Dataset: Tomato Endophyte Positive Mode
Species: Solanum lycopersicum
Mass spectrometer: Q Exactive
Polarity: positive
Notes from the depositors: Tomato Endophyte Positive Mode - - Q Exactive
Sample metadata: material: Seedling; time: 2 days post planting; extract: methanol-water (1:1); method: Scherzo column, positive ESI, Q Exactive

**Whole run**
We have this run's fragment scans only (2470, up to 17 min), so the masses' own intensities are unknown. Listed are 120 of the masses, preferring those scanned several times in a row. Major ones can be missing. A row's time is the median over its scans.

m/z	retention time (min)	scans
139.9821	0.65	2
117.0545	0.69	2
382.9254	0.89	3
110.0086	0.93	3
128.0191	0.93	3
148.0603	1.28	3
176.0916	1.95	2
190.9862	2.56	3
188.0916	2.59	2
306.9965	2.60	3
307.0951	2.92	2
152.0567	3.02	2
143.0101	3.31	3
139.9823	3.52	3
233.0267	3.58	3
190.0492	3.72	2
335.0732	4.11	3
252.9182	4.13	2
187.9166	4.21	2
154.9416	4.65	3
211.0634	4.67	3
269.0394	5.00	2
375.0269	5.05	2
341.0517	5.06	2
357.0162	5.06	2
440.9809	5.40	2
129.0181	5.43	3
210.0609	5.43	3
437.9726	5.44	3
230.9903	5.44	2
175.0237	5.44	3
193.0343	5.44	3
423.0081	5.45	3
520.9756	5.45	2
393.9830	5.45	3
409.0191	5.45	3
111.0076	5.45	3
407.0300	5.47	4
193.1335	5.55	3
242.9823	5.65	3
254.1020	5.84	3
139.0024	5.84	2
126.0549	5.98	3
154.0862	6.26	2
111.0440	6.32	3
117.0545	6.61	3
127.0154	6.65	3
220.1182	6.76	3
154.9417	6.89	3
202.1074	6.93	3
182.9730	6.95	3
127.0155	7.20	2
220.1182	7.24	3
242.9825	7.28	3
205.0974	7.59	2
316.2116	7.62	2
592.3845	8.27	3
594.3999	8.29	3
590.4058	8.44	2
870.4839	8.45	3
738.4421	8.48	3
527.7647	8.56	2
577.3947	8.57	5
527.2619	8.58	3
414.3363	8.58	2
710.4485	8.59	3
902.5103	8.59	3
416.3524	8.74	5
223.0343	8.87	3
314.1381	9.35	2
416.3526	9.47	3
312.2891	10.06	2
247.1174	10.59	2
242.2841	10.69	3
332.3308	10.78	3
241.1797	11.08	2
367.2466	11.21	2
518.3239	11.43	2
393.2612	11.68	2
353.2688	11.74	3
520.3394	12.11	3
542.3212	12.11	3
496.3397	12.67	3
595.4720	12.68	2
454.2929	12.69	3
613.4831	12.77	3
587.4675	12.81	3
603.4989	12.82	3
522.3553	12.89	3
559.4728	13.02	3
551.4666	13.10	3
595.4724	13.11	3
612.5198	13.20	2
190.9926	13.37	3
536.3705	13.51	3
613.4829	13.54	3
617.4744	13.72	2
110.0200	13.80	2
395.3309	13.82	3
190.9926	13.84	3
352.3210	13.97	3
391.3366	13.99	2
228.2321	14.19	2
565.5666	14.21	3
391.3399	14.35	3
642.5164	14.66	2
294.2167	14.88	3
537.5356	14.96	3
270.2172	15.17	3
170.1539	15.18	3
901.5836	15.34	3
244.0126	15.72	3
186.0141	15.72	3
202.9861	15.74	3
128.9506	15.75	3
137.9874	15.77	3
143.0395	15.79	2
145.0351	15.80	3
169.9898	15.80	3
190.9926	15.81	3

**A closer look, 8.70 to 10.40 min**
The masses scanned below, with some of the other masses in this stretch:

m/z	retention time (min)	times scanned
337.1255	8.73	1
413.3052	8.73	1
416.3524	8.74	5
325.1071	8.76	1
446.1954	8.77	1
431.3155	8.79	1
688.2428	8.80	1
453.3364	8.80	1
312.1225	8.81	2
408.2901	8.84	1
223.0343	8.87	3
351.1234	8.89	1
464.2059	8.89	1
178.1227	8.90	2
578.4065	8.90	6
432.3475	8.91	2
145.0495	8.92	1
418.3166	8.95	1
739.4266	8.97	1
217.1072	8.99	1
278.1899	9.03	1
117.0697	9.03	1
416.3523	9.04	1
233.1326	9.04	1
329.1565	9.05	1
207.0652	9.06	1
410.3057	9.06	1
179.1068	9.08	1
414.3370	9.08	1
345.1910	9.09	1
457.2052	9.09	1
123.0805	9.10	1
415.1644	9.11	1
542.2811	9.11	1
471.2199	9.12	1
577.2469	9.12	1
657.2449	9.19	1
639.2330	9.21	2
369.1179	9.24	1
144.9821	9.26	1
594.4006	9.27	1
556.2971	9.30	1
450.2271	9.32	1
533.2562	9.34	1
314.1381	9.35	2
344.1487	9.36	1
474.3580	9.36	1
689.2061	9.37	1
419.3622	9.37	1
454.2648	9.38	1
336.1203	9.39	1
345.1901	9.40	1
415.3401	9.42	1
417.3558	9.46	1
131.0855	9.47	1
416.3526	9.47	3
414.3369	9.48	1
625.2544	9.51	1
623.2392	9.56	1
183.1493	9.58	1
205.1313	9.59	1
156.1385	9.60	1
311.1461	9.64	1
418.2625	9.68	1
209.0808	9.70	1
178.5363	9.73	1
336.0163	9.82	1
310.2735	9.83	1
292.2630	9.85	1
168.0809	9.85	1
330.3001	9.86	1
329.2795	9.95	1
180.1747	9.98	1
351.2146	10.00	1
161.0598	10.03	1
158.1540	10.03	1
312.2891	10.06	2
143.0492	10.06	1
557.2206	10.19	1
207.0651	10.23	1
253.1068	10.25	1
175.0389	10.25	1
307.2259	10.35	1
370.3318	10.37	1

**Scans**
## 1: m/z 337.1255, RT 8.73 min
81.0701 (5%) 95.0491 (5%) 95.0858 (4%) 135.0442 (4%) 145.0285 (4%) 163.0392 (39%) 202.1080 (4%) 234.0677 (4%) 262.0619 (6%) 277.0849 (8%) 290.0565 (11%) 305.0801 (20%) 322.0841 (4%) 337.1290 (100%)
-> Low-mass fragments fit 95.0858 C7H11+, 81.0701 C6H9+.

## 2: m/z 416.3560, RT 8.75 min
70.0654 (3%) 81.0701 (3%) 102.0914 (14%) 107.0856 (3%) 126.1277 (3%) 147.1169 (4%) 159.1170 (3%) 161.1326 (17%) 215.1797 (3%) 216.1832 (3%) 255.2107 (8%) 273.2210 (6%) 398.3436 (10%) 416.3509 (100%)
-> Low-mass fragments fit 161.1326 C12H17+, 159.1170 C12H15+, 147.1169 C11H15+, 126.1277 C8H16N+, 107.0856 C8H11+, 102.0914 C5H12NO+, 81.0701 C6H9+, 70.0654 C4H8N+. Ranked ion formulas (unconfirmed): C24H50NO2S+, score 0.13.

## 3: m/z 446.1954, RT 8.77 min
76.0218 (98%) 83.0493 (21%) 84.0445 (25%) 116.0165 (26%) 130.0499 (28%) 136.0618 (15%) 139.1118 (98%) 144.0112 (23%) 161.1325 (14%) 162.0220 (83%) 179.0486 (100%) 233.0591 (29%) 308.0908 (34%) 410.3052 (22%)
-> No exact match. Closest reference: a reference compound, CC(C)=CCCC(C)=CCNC(CCC(=O)NC(CS)C(=O)NCC(=O)O)C(=O)O ([M+H]+ 444.2163), shifted by +1.9793 (+O -CH2). That gives C19H31N3O7S ([M+H]+). The scaffold is a hypothesis.
Fragment ions:
  76.0218 C2H6NS+
  83.0493 C5H7O+
  84.0445 C4H6NO+
  116.0165 C4H6NOS+
  130.0499 C5H8NO3+
  139.1118 C9H15O+
  144.0112 C5H6NO2S+
  162.0220 C5H8NO3S+
  308.0908 C10H18N3O6S+

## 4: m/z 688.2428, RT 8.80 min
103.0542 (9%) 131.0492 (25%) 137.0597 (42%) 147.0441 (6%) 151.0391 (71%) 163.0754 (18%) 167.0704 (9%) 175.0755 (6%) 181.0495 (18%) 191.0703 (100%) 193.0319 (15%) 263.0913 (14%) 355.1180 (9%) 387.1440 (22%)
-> Tentative composition C34H42NO12S+.
Fragment ions:
  103.0542 C8H7+
  131.0492 C9H7O+
  137.0597 C8H9O2+
  147.0441 C9H7O2+
  151.0391 C8H7O3+
  163.0754 C10H11O2+
  167.0704 C9H11O3+
  175.0755 C11H11O2+
  181.0495 C9H9O4+
  191.0703 C11H11O3+
  193.0319 C10H9O2S+
  263.0913 C14H15O5+
  355.1180 C20H19O6+
  387.1440 C21H23O7+

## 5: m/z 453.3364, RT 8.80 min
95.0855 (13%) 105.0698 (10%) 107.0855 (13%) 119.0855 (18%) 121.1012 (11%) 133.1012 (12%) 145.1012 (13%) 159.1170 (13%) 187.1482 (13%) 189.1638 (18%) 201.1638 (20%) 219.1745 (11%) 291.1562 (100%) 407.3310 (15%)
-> Ion formula C30H45O3+; adduct and structure open.
Fragment ions:
  95.0855 C7H11+
  105.0698 C8H9+
  107.0855 C8H11+
  119.0855 C9H11+
  121.1012 C9H13+
  133.1012 C10H13+
  145.1012 C11H13+
  159.1170 C12H15+
  187.1482 C14H19+
  189.1638 C14H21+
  201.1638 C15H21+
  219.1745 C15H23O+
  407.3310 C29H43O+ (loss of CH2O2)

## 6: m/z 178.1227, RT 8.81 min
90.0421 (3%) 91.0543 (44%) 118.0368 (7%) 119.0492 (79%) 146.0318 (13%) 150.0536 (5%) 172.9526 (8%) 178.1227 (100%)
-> Ion formula C11H16NO+; adduct and structure open. This scan alone may not settle the call.
Ranked candidates for C11H16NO [M]+:
  (2-formylphenyl)methyl-trimethylazanium, C[N+](C)(C)Cc1ccccc1C=O: 0.22
  [(E)-2-(4-hydroxyphenyl)ethenyl]-trimethylazanium, C[N+](C)(C)C=Cc1ccc(O)cc1: 0.06
  trimethyl(phenacyl)azanium, C[N+](C)(C)CC(=O)c1ccccc1: 0.05
  trimethyl-(4-methylbenzoyl)azanium, Cc1ccc(C(=O)[N+](C)(C)C)cc1: 0.04
  not listed: 0.63
Fragment ions:
  91.0543 C7H7+ (loss of C4H9NO)
  119.0492 C8H7O+ (loss of C3H9N)
  178.1227 precursor

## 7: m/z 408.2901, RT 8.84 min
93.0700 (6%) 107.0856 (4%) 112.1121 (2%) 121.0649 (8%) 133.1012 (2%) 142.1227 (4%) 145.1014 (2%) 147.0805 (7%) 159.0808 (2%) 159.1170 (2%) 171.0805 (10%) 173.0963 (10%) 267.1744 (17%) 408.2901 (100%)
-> Ion C27H38NO2+, likely [M+H]+ of C27H37NO2; structure open.
Fragment ions:
  93.0700 C7H9+
  107.0856 C8H11+
  112.1121 C7H14N+
  121.0649 C8H9O+
  133.1012 C10H13+
  142.1227 C8H16NO+
  145.1014 C11H13+
  147.0805 C10H11O+
  159.0808 C11H11O+
  159.1170 C12H15+
  171.0805 C12H11O+
  173.0963 C12H13O+
  267.1744 C19H23O+
  408.2901 precursor

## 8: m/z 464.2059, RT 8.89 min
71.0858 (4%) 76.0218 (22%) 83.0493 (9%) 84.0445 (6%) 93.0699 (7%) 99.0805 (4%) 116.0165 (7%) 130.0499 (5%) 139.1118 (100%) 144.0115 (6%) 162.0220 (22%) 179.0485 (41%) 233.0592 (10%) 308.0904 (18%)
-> Ion C19H34N3O8S+, likely [M+H]+ of C19H33N3O8S; structure open.
Ranked candidates for C19H33N3O8S [M+H]+:
  GSHNA, CCCCCC1OC(O)CC1SCC(NC(=O)CCC(N)C(=O)O)C(=O)NCC(=O)O: 0.43
  4-hydroxynonenal glutathione, CCCCCC(O)C(CC=O)SCC(NC(=O)CCC(N)C(=O)O)C(=O)NCC(=O)O: 0.22
  CCCCCC(O)CC=C(O)NC(CCC(=O)NC(CS)C(=O)NCC(=O)O)C(=O)O: 0.03
  not listed: 0.32
Fragment ions:
  71.0858 C5H11+
  76.0218 C2H6NS+
  83.0493 C5H7O+
  84.0445 C4H6NO+
  93.0699 C7H9+
  99.0805 C6H11O+
  116.0165 C4H6NOS+
  130.0499 C5H8NO3+
  139.1118 C9H15O+
  144.0115 C5H6NO2S+
  162.0220 C5H8NO3S+
  308.0904 C10H18N3O6S+

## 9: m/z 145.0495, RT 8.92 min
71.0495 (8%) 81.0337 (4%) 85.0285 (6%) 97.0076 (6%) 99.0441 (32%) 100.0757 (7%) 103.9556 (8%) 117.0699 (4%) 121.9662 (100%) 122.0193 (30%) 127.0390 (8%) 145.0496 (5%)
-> Ion formula C6H9O4+; adduct and structure open. Possibly formed in the source. Some main peaks are unassigned, so the spectrum may be mixed.

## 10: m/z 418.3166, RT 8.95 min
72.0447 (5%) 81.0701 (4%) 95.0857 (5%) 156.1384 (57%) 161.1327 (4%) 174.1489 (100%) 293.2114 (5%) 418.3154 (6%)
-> Ranked ion formulas (unconfirmed): C22H44NO6+, score 0.57. Under C22H44NO6+: assigned product ions: 174.1489 C9H20NO2+, 156.1384 C9H18NO+, 95.0857 C7H11+.

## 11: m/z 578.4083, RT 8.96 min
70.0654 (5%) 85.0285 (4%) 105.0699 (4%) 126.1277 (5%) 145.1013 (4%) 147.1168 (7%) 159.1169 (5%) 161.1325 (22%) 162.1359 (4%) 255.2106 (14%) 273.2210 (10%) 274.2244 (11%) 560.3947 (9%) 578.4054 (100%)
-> [M+H]+ of C33H55NO7; a weak lead is CC1CCC2(NC1)OC1CC3C4CCC5CC(OC6OC(CO)C(O)C(O)C6O)CCC5(C)C4CCC3(C)C1C2C or something close to it. This scan alone may not settle the call.
Fragment ions:
  70.0654 C4H8N+
  85.0285 C4H5O2+
  105.0699 C8H9+
  126.1277 C8H16N+
  145.1013 C11H13+
  147.1168 C11H15+
  159.1169 C12H15+
  161.1325 C12H17+
  255.2106 C19H27+
  273.2210 C19H29O+
  560.3947 C33H54NO6+ (loss of H2O)
  578.4054 precursor

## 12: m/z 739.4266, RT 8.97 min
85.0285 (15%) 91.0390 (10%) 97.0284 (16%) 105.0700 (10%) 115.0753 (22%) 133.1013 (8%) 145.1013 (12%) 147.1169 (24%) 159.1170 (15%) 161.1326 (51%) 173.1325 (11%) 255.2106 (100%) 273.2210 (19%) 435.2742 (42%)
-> Ion formula C39H63O13+; adduct and structure open.
Fragment ions:
  85.0285 C4H5O2+
  91.0390 C3H7O3+
  97.0284 C5H5O2+
  105.0700 C8H9+
  115.0753 C6H11O2+
  133.1013 C10H13+
  145.1013 C11H13+
  147.1169 C11H15+
  159.1170 C12H15+
  161.1326 C12H17+
  173.1325 C13H17+
  255.2106 C19H27+
  273.2210 C19H29O+
  435.2742 C25H39O6+

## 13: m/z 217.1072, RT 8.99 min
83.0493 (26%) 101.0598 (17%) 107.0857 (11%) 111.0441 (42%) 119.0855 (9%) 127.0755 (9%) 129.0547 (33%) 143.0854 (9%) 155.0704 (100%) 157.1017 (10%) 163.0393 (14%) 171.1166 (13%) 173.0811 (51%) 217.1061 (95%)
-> Ion C10H17O5+, likely [M+H]+ of C10H16O5; structure open.
Ranked candidates:
  Lactone G (AA-DEG), O=C1CCCCC(=O)OCCOCCO1 as [M+H]+: 0.21
  bis(2-hydroxyethyl) hexanedioate, O=C(CCCCC(=O)OCCO)OCCO as [M+H-H2O]+: 0.06
  not listed: 0.73
Fragment ions:
  83.0493 C5H7O+
  101.0598 C5H9O2+
  107.0857 C8H11+
  111.0441 C6H7O2+
  119.0855 C9H11+
  127.0755 C7H11O2+ (loss of C3H6O3)
  129.0547 C6H9O3+ (loss of C4H8O2)
  155.0704 C8H11O3+ (loss of C2H6O2)
  173.0811 C8H13O4+ (loss of C2H4O)
  217.1061 precursor

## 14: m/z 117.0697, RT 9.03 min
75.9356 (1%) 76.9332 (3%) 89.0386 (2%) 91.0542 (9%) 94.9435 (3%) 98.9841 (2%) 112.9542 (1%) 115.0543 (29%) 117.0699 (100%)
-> Ion formula C9H9+; adduct and structure open.

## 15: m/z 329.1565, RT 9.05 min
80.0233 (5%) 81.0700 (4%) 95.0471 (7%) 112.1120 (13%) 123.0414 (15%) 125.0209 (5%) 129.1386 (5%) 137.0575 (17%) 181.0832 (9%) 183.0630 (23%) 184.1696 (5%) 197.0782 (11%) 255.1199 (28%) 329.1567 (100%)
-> Ion C14H26NaO7+, likely [M+Na]+ of C14H26O7; structure open.
Fragment ions:
  81.0700 C6H9+
  95.0471 C4H8NaO+
  123.0414 C5H8NaO2+
  125.0209 C4H6NaO3+
  137.0575 C6H10NaO2+
  181.0832 C8H14NaO3+
  183.0630 C7H12NaO4+
  197.0782 C8H14NaO4+
  255.1199 C11H20NaO5+ (loss of C3H6O2)
  329.1567 precursor

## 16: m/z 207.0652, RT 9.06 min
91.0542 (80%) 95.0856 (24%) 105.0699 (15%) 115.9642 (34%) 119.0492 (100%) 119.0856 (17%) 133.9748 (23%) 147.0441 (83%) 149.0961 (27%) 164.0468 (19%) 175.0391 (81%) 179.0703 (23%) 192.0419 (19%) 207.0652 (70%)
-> Ion formula C11H11O4+; adduct and structure open. This scan alone may not settle the call.
Fragment ions:
  91.0542 C7H7+
  105.0699 C8H9+
  119.0492 C8H7O+ (loss of C3H4O3)
  119.0856 C9H11+ (loss of C2O4)
  147.0441 C9H7O2+ (loss of C2H4O2)
  164.0468 C9H8O3+•
  175.0391 C10H7O3+ (loss of CH4O)
  179.0703 C10H11O3+ (loss of CO)
  192.0419 C10H8O4+•
  207.0652 precursor

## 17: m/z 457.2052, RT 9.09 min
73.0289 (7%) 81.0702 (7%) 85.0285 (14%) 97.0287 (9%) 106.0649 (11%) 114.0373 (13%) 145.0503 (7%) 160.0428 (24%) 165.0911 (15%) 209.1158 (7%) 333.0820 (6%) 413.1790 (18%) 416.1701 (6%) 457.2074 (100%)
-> Tentative composition C22H33O10+. This scan alone may not settle the call.
Fragment ions:
  73.0289 C3H5O2+
  81.0702 C6H9+
  85.0285 C4H5O2+
  97.0287 C5H5O2+
  145.0503 C6H9O4+
  165.0911 C10H13O2+
  333.0820 C13H17O10+
  413.1790 C20H29O9+ (loss of C2H4O)
  416.1701 C19H28O10+•
  457.2074 precursor

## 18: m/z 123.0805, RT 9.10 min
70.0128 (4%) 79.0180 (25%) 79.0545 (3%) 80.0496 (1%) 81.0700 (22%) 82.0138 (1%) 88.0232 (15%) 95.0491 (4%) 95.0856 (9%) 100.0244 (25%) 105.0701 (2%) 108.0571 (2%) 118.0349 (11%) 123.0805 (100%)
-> Ion C8H11O+, likely [M+H]+ of C8H10O; structure open.
Ranked candidates for C8H10O [M+H]+:
  4-Ethylphenol, CCc1ccc(O)cc1: 0.13
  1-Phenylethanol, CC(O)c1ccccc1: 0.05
  2-Methylbenzyl alcohol, Cc1ccccc1CO: 0.04
  2,6-Xylenol, Cc1cccc(C)c1O: 0.03
  not listed: 0.75
Fragment ions:
  79.0180 C5H3O+ (loss of C3H8)
  79.0545 C6H7+ (loss of C2H4O)
  81.0700 C6H9+ (loss of C2H2O)
  95.0491 C6H7O+ (loss of C2H4)
  95.0856 C7H11+ (loss of CO)
  105.0701 C8H9+ (loss of H2O)
  123.0805 precursor

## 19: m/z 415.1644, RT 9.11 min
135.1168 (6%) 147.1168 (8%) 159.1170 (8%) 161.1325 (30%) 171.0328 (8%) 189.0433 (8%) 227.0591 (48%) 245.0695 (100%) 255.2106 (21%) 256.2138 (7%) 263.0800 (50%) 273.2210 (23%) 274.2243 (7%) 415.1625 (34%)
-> Low-mass fragments fit 161.1325 C12H17+, 159.1170 C12H15+, 147.1168 C11H15+, 135.1168 C10H15+.

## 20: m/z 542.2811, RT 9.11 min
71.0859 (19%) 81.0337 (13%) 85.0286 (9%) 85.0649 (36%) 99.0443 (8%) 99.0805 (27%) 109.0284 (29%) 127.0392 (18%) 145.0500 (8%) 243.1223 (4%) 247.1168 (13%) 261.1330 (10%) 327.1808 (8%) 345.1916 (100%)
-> Ion C23H44NO13+, likely [M+NH4]+ of C23H40O13; structure open. Class: Saccharolipids.
Fragment ions:
  71.0859 C5H11+
  81.0337 C5H5O+
  85.0286 C4H5O2+
  85.0649 C5H9O+
  99.0443 C5H7O2+
  99.0805 C6H11O+
  109.0284 C6H5O2+
  127.0392 C6H7O3+
  145.0500 C6H9O4+
  247.1168 C11H19O6+
  261.1330 C12H21O6+
  345.1916 C17H29O7+

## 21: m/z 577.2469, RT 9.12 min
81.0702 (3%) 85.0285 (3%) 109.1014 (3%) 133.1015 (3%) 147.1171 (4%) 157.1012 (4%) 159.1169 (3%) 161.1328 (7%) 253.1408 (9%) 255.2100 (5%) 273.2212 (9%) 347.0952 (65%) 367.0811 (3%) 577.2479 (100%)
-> Precursor loses C12H20O10 to 253.1408. Low-mass fragments fit 161.1328 C12H17+, 157.1012 C12H13+, 147.1171 C11H15+, 85.0285 C4H5O2+.

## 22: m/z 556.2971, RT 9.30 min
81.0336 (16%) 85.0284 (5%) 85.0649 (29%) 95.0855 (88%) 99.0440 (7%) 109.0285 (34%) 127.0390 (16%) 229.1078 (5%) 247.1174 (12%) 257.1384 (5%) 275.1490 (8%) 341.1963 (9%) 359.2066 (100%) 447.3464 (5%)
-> Ion C24H46NO13+, likely [M+NH4]+ of C24H42O13; structure open.
Fragment ions:
  81.0336 C5H5O+
  85.0284 C4H5O2+
  85.0649 C5H9O+
  95.0855 C7H11+
  99.0440 C5H7O2+
  109.0285 C6H5O2+
  127.0390 C6H7O3+
  229.1078 C11H17O5+
  247.1174 C11H19O6+
  257.1384 C13H21O5+
  275.1490 C13H23O6+
  359.2066 C18H31O7+

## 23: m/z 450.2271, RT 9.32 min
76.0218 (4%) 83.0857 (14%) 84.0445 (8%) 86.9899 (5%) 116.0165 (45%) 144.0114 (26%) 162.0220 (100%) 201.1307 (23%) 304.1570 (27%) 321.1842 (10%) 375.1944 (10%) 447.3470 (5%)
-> Ion C19H36N3O7S+, likely [M+H]+ of C19H35N3O7S; structure open.
Ranked candidates for C19H35N3O7S [M+H]+:
  CCCCCCC(CCO)SCC(NC(=O)CCC(N)C(=O)O)C(=O)NCC(=O)O (in silico): 0.09
  NC(CCC(=O)NC(CSCCCCCCCCCO)C(=O)NCC(=O)O)C(=O)O (in silico): 0.08
  not listed: 0.83
Fragment ions:
  83.0857 C6H11+
  84.0445 C4H6NO+
  86.9899 C3H3OS+
  116.0165 C4H6NOS+
  144.0114 C5H6NO2S+
  162.0220 C5H8NO3S+
  201.1307 C11H21OS+
  304.1570 C14H26NO4S+
  321.1842 C14H29N2O4S+
  375.1944 C17H31N2O5S+ (loss of C2H5NO2)

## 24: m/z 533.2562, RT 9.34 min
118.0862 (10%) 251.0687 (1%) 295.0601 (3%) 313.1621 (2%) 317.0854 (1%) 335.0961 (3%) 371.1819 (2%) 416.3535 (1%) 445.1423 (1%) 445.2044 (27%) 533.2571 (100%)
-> Ion C23H42NaO12+, likely [M+Na]+ of C23H42O12; structure open.
Fragment ions:
  313.1621 C14H26NaO6+
  533.2571 precursor

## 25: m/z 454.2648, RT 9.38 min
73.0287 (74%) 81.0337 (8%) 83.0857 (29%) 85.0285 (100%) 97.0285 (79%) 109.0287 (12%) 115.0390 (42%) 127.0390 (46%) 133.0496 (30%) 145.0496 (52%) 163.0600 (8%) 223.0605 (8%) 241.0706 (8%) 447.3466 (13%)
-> Ion formula C20H40NO10+; adduct and structure open. Class: Fatty Acyls.
Fragment ions:
  73.0287 C3H5O2+
  81.0337 C5H5O+
  83.0857 C6H11+
  85.0285 C4H5O2+
  97.0285 C5H5O2+
  109.0287 C6H5O2+
  115.0390 C5H7O3+
  127.0390 C6H7O3+
  133.0496 C5H9O4+
  145.0496 C6H9O4+
  163.0600 C6H11O5+
  223.0605 C11H11O5+
  241.0706 C11H13O6+

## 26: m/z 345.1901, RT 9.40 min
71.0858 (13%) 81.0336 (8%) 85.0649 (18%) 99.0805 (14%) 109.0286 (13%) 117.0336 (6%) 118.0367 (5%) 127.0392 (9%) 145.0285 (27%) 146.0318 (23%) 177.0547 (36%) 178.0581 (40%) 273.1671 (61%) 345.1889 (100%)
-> Low-mass fragments fit 127.0392 C6H7O3+, 109.0286 C6H5O2+, 99.0805 C6H11O+, 85.0649 C5H9O+, 81.0336 C5H5O+, 71.0858 C5H11+.

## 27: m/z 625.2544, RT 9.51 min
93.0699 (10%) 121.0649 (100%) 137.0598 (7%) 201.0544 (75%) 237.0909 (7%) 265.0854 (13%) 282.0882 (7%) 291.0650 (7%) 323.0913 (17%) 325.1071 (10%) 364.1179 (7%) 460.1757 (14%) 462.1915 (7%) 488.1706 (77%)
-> Ion C36H37N2O8+, likely [M+H]+ of C36H36N2O8; structure open.
Ranked candidates for C36H36N2O8 [M+H]+:
  Cannabisin D, COc1cc(C2c3cc(O)c(OC)cc3C=C(C(=O)NCCc3ccc(O)cc3)C2C(=O)NCCc2ccc(O)cc2)ccc1O: 0.10
  Grossamide or its isomer, COc1cc(C2Oc3c(OC)cc(C=CC(=O)NCCc4ccc(O)cc4)cc3C2C(=O)NCCc2ccc(O)cc2)ccc1O: 0.09
  Heliotropamide, COc1cc(C=C2C(=O)N(CCc3ccc(O)cc3)C(c3ccc(O)c(OC)c3)C2C(=O)NCCc2ccc(O)cc2)ccc1O: 0.05
  COc1cc(C=C(C(=O)NCCc2ccc(O)cc2)C(=Cc2ccc(O)c(OC)c2)C(=O)NCCc2ccc(O)cc2)ccc1O: 0.05
  COc1cc(C2c3cc(O)c(OC)cc3C(=CC(=O)NCCc3ccc(O)cc3)C2C(=O)NCCc2ccc(O)cc2)ccc1O: 0.05
  not listed: 0.66
Fragment ions:
  93.0699 C7H9+
  121.0649 C8H9O+
  137.0598 C8H9O2+
  201.0544 C12H9O3+
  237.0909 C16H13O2+
  265.0854 C17H13O3+
  291.0650 C18H11O4+
  323.0913 C19H15O5+
  325.1071 C19H17O5+
  364.1179 C21H18NO5+
  460.1757 C27H26NO6+
  462.1915 C27H28NO6+
  488.1706 C28H26NO7+

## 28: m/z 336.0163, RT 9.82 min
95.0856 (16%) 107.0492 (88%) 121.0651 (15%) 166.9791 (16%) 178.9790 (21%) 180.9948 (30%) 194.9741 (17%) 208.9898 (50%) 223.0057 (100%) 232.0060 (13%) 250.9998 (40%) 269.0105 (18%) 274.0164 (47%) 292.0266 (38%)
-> Precursor loses CO2 to 292.0266. Low-mass fragments fit 121.0651 C8H9O+, 107.0492 C7H7O+, 95.0856 C7H11+. Ranked ion formulas (unconfirmed): C14H10NO7S+, score 0.28.

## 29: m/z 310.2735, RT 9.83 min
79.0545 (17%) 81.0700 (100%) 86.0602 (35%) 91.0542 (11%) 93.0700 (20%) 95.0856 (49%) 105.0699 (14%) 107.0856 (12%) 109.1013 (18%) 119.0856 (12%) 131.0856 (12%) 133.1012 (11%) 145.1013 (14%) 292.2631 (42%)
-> Ion formula C19H36NO2+; adduct and structure open.
Fragment ions:
  79.0545 C6H7+
  81.0700 C6H9+
  86.0602 C4H8NO+
  91.0542 C7H7+
  93.0700 C7H9+
  95.0856 C7H11+
  105.0699 C8H9+
  107.0856 C8H11+
  109.1013 C8H13+
  119.0856 C9H11+
  131.0856 C10H11+
  133.1012 C10H13+
  145.1013 C11H13+
  292.2631 C19H34NO+ (loss of H2O)

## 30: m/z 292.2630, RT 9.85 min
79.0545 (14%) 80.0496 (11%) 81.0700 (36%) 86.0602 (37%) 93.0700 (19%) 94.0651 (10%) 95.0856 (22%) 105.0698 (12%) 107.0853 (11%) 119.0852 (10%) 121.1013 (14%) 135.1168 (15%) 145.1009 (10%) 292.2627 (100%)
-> Ion formula C19H34NO+; adduct and structure open.
Fragment ions:
  79.0545 C6H7+
  80.0496 C5H6N+
  81.0700 C6H9+
  86.0602 C4H8NO+
  93.0700 C7H9+
  94.0651 C6H8N+
  95.0856 C7H11+
  105.0698 C8H9+
  107.0853 C8H11+
  119.0852 C9H11+
  121.1013 C9H13+
  135.1168 C10H15+
  145.1009 C11H13+
  292.2627 precursor

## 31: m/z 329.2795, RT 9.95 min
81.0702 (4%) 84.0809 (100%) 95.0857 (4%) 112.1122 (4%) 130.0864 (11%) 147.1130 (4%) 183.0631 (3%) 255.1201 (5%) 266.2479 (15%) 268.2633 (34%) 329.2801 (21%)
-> [M+H]+ of C18H36N2O3; a weak lead is Lauroyl Lysine, CCCCCCCCCCCC(=O)NCCCCC(N)C(=O)O or something close to it. Class: Carboxylic acids and derivatives.
Fragment ions:
  84.0809 C5H10N+
  112.1122 C7H14N+
  130.0864 C6H12NO2+
  266.2479 C17H32NO+ (loss of CH5NO2)
  268.2633 C17H34NO+ (loss of CH3NO2)
  329.2801 precursor

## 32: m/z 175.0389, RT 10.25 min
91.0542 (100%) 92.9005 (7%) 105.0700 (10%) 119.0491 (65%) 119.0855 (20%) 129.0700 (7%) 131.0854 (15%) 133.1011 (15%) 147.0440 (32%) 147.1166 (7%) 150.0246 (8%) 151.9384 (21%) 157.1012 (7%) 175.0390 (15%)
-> Ion formula C10H7O3+; adduct and structure open. Possibly formed in the source.
Fragment ions:
  91.0542 C7H7+ (loss of C3O3)
  119.0491 C8H7O+ (loss of C2O2)
  147.0440 C9H7O2+ (loss of CO)
  175.0390 precursor

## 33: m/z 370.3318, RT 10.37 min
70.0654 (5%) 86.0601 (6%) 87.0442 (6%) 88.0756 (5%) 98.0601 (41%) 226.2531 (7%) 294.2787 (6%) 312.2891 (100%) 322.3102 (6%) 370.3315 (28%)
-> Ion C22H44NO3+, likely [M+H]+ of C22H43NO3; structure open.
Fragment ions:
  70.0654 C4H8N+
  86.0601 C4H8NO+
  87.0442 C4H7O2+
  88.0756 C4H10NO+
  98.0601 C5H8NO+
  226.2531 C15H32N+
  294.2787 C19H36NO+ (loss of C3H8O2)
  312.2891 C19H38NO2+ (loss of C3H6O)
  322.3102 C21H40NO+ (loss of CH4O2)
  370.3315 precursor

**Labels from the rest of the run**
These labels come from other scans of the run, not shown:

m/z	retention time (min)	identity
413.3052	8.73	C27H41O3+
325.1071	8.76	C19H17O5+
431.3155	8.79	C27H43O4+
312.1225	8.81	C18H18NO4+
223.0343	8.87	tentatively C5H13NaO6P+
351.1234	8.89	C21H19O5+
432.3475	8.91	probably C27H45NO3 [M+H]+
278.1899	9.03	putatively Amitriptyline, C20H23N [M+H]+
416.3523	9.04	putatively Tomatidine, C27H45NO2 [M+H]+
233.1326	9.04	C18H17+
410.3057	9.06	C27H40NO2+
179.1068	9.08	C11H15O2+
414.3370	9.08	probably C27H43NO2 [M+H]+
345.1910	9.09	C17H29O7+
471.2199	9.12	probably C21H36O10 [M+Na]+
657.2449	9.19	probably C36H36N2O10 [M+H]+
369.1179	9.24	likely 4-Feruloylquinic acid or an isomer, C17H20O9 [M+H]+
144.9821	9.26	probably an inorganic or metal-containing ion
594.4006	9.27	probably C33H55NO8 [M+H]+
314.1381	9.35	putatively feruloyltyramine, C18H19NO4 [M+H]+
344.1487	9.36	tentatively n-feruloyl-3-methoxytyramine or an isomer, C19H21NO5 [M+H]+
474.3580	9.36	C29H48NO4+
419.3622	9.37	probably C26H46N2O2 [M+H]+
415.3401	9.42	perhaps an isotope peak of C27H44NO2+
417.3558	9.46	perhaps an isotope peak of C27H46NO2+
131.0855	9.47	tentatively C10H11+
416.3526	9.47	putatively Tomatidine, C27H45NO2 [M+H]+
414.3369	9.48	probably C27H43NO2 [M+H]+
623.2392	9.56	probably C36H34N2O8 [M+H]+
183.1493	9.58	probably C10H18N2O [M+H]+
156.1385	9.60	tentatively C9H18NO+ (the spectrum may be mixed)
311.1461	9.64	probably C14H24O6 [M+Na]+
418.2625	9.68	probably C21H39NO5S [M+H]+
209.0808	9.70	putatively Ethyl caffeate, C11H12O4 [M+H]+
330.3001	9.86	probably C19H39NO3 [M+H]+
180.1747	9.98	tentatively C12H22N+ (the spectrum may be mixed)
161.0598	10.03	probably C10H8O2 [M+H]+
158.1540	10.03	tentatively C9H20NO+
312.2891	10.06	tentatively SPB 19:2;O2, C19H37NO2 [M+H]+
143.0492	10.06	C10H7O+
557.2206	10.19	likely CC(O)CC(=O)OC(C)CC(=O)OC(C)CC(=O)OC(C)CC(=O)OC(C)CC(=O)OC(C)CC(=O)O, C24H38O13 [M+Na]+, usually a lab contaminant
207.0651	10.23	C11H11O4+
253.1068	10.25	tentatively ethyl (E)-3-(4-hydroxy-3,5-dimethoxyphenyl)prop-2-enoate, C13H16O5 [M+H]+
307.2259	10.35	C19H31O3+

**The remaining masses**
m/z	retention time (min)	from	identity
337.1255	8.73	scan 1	not assigned
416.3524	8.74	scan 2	not assigned
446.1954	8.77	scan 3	probably C19H31N3O7S [M+H]+
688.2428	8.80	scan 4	tentatively C34H42NO12S+
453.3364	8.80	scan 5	C30H45O3+
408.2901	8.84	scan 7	probably C27H37NO2 [M+H]+
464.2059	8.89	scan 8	probably C19H33N3O8S [M+H]+
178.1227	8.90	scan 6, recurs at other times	probably C11H16NO+ (perhaps background, or a peak's tail)
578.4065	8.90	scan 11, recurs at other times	tentatively CC1CCC2(NC1)OC1CC3C4CCC5CC(OC6OC(CO)C(O)C(O)C6O)CCC5(C)C4CCC3(C)C1C2C or an isomer, C33H55NO7 [M+H]+ (perhaps background, or a peak's tail)
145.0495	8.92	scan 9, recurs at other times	probably C6H9O4+ (the spectrum may be mixed) (perhaps background, or a peak's tail)
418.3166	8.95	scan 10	not assigned
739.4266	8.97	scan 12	C39H63O13+
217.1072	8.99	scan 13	probably C10H16O5 [M+H]+
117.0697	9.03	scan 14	probably C9H9+
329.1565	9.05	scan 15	probably C14H26O7 [M+Na]+
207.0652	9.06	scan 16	probably C11H11O4+
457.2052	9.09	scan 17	tentatively C22H33O10+
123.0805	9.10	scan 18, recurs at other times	probably C8H10O [M+H]+ (perhaps background, or a peak's tail)
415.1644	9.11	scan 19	not assigned
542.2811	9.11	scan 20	probably C23H40O13 [M+NH4]+
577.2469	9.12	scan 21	not assigned
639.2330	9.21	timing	probably [M+H-H2O]+ of the molecule that gives 657.2449 (C36H36N2O10)
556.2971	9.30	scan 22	probably C24H42O13 [M+NH4]+
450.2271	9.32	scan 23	probably C19H35N3O7S [M+H]+
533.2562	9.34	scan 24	probably C23H42O12 [M+Na]+
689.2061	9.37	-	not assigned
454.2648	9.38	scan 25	C20H40NO10+
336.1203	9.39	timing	probably [M+Na]+ of the molecule that gives 314.1381 (putatively feruloyltyramine)
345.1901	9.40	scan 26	not assigned
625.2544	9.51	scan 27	probably C36H36N2O8 [M+H]+
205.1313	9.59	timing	probably [M+Na]+ of the molecule that gives 183.1493 (C10H18N2O)
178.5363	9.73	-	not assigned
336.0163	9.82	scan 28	not assigned
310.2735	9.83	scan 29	C19H36NO2+
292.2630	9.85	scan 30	C19H34NO+
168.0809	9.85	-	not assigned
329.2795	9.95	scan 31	tentatively Lauroyl Lysine or an isomer, C18H36N2O3 [M+H]+
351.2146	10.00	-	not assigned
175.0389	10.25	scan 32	C10H7O3+
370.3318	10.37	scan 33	probably C22H43NO3 [M+H]+

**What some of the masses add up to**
- At 9.19 min, 2 masses probably come from one molecule, C36H36N2O10: 657.2449 [M+H]+ and 639.2330 [M+H-H2O]+.
- At 9.35 min, 2 masses probably come from one molecule, putatively feruloyltyramine (C18H19NO4): 314.1381 [M+H]+ and 336.1203 [M+Na]+.
- At 9.58 min, 2 masses probably come from one molecule, C10H18N2O: 183.1493 [M+H]+ and 205.1313 [M+Na]+.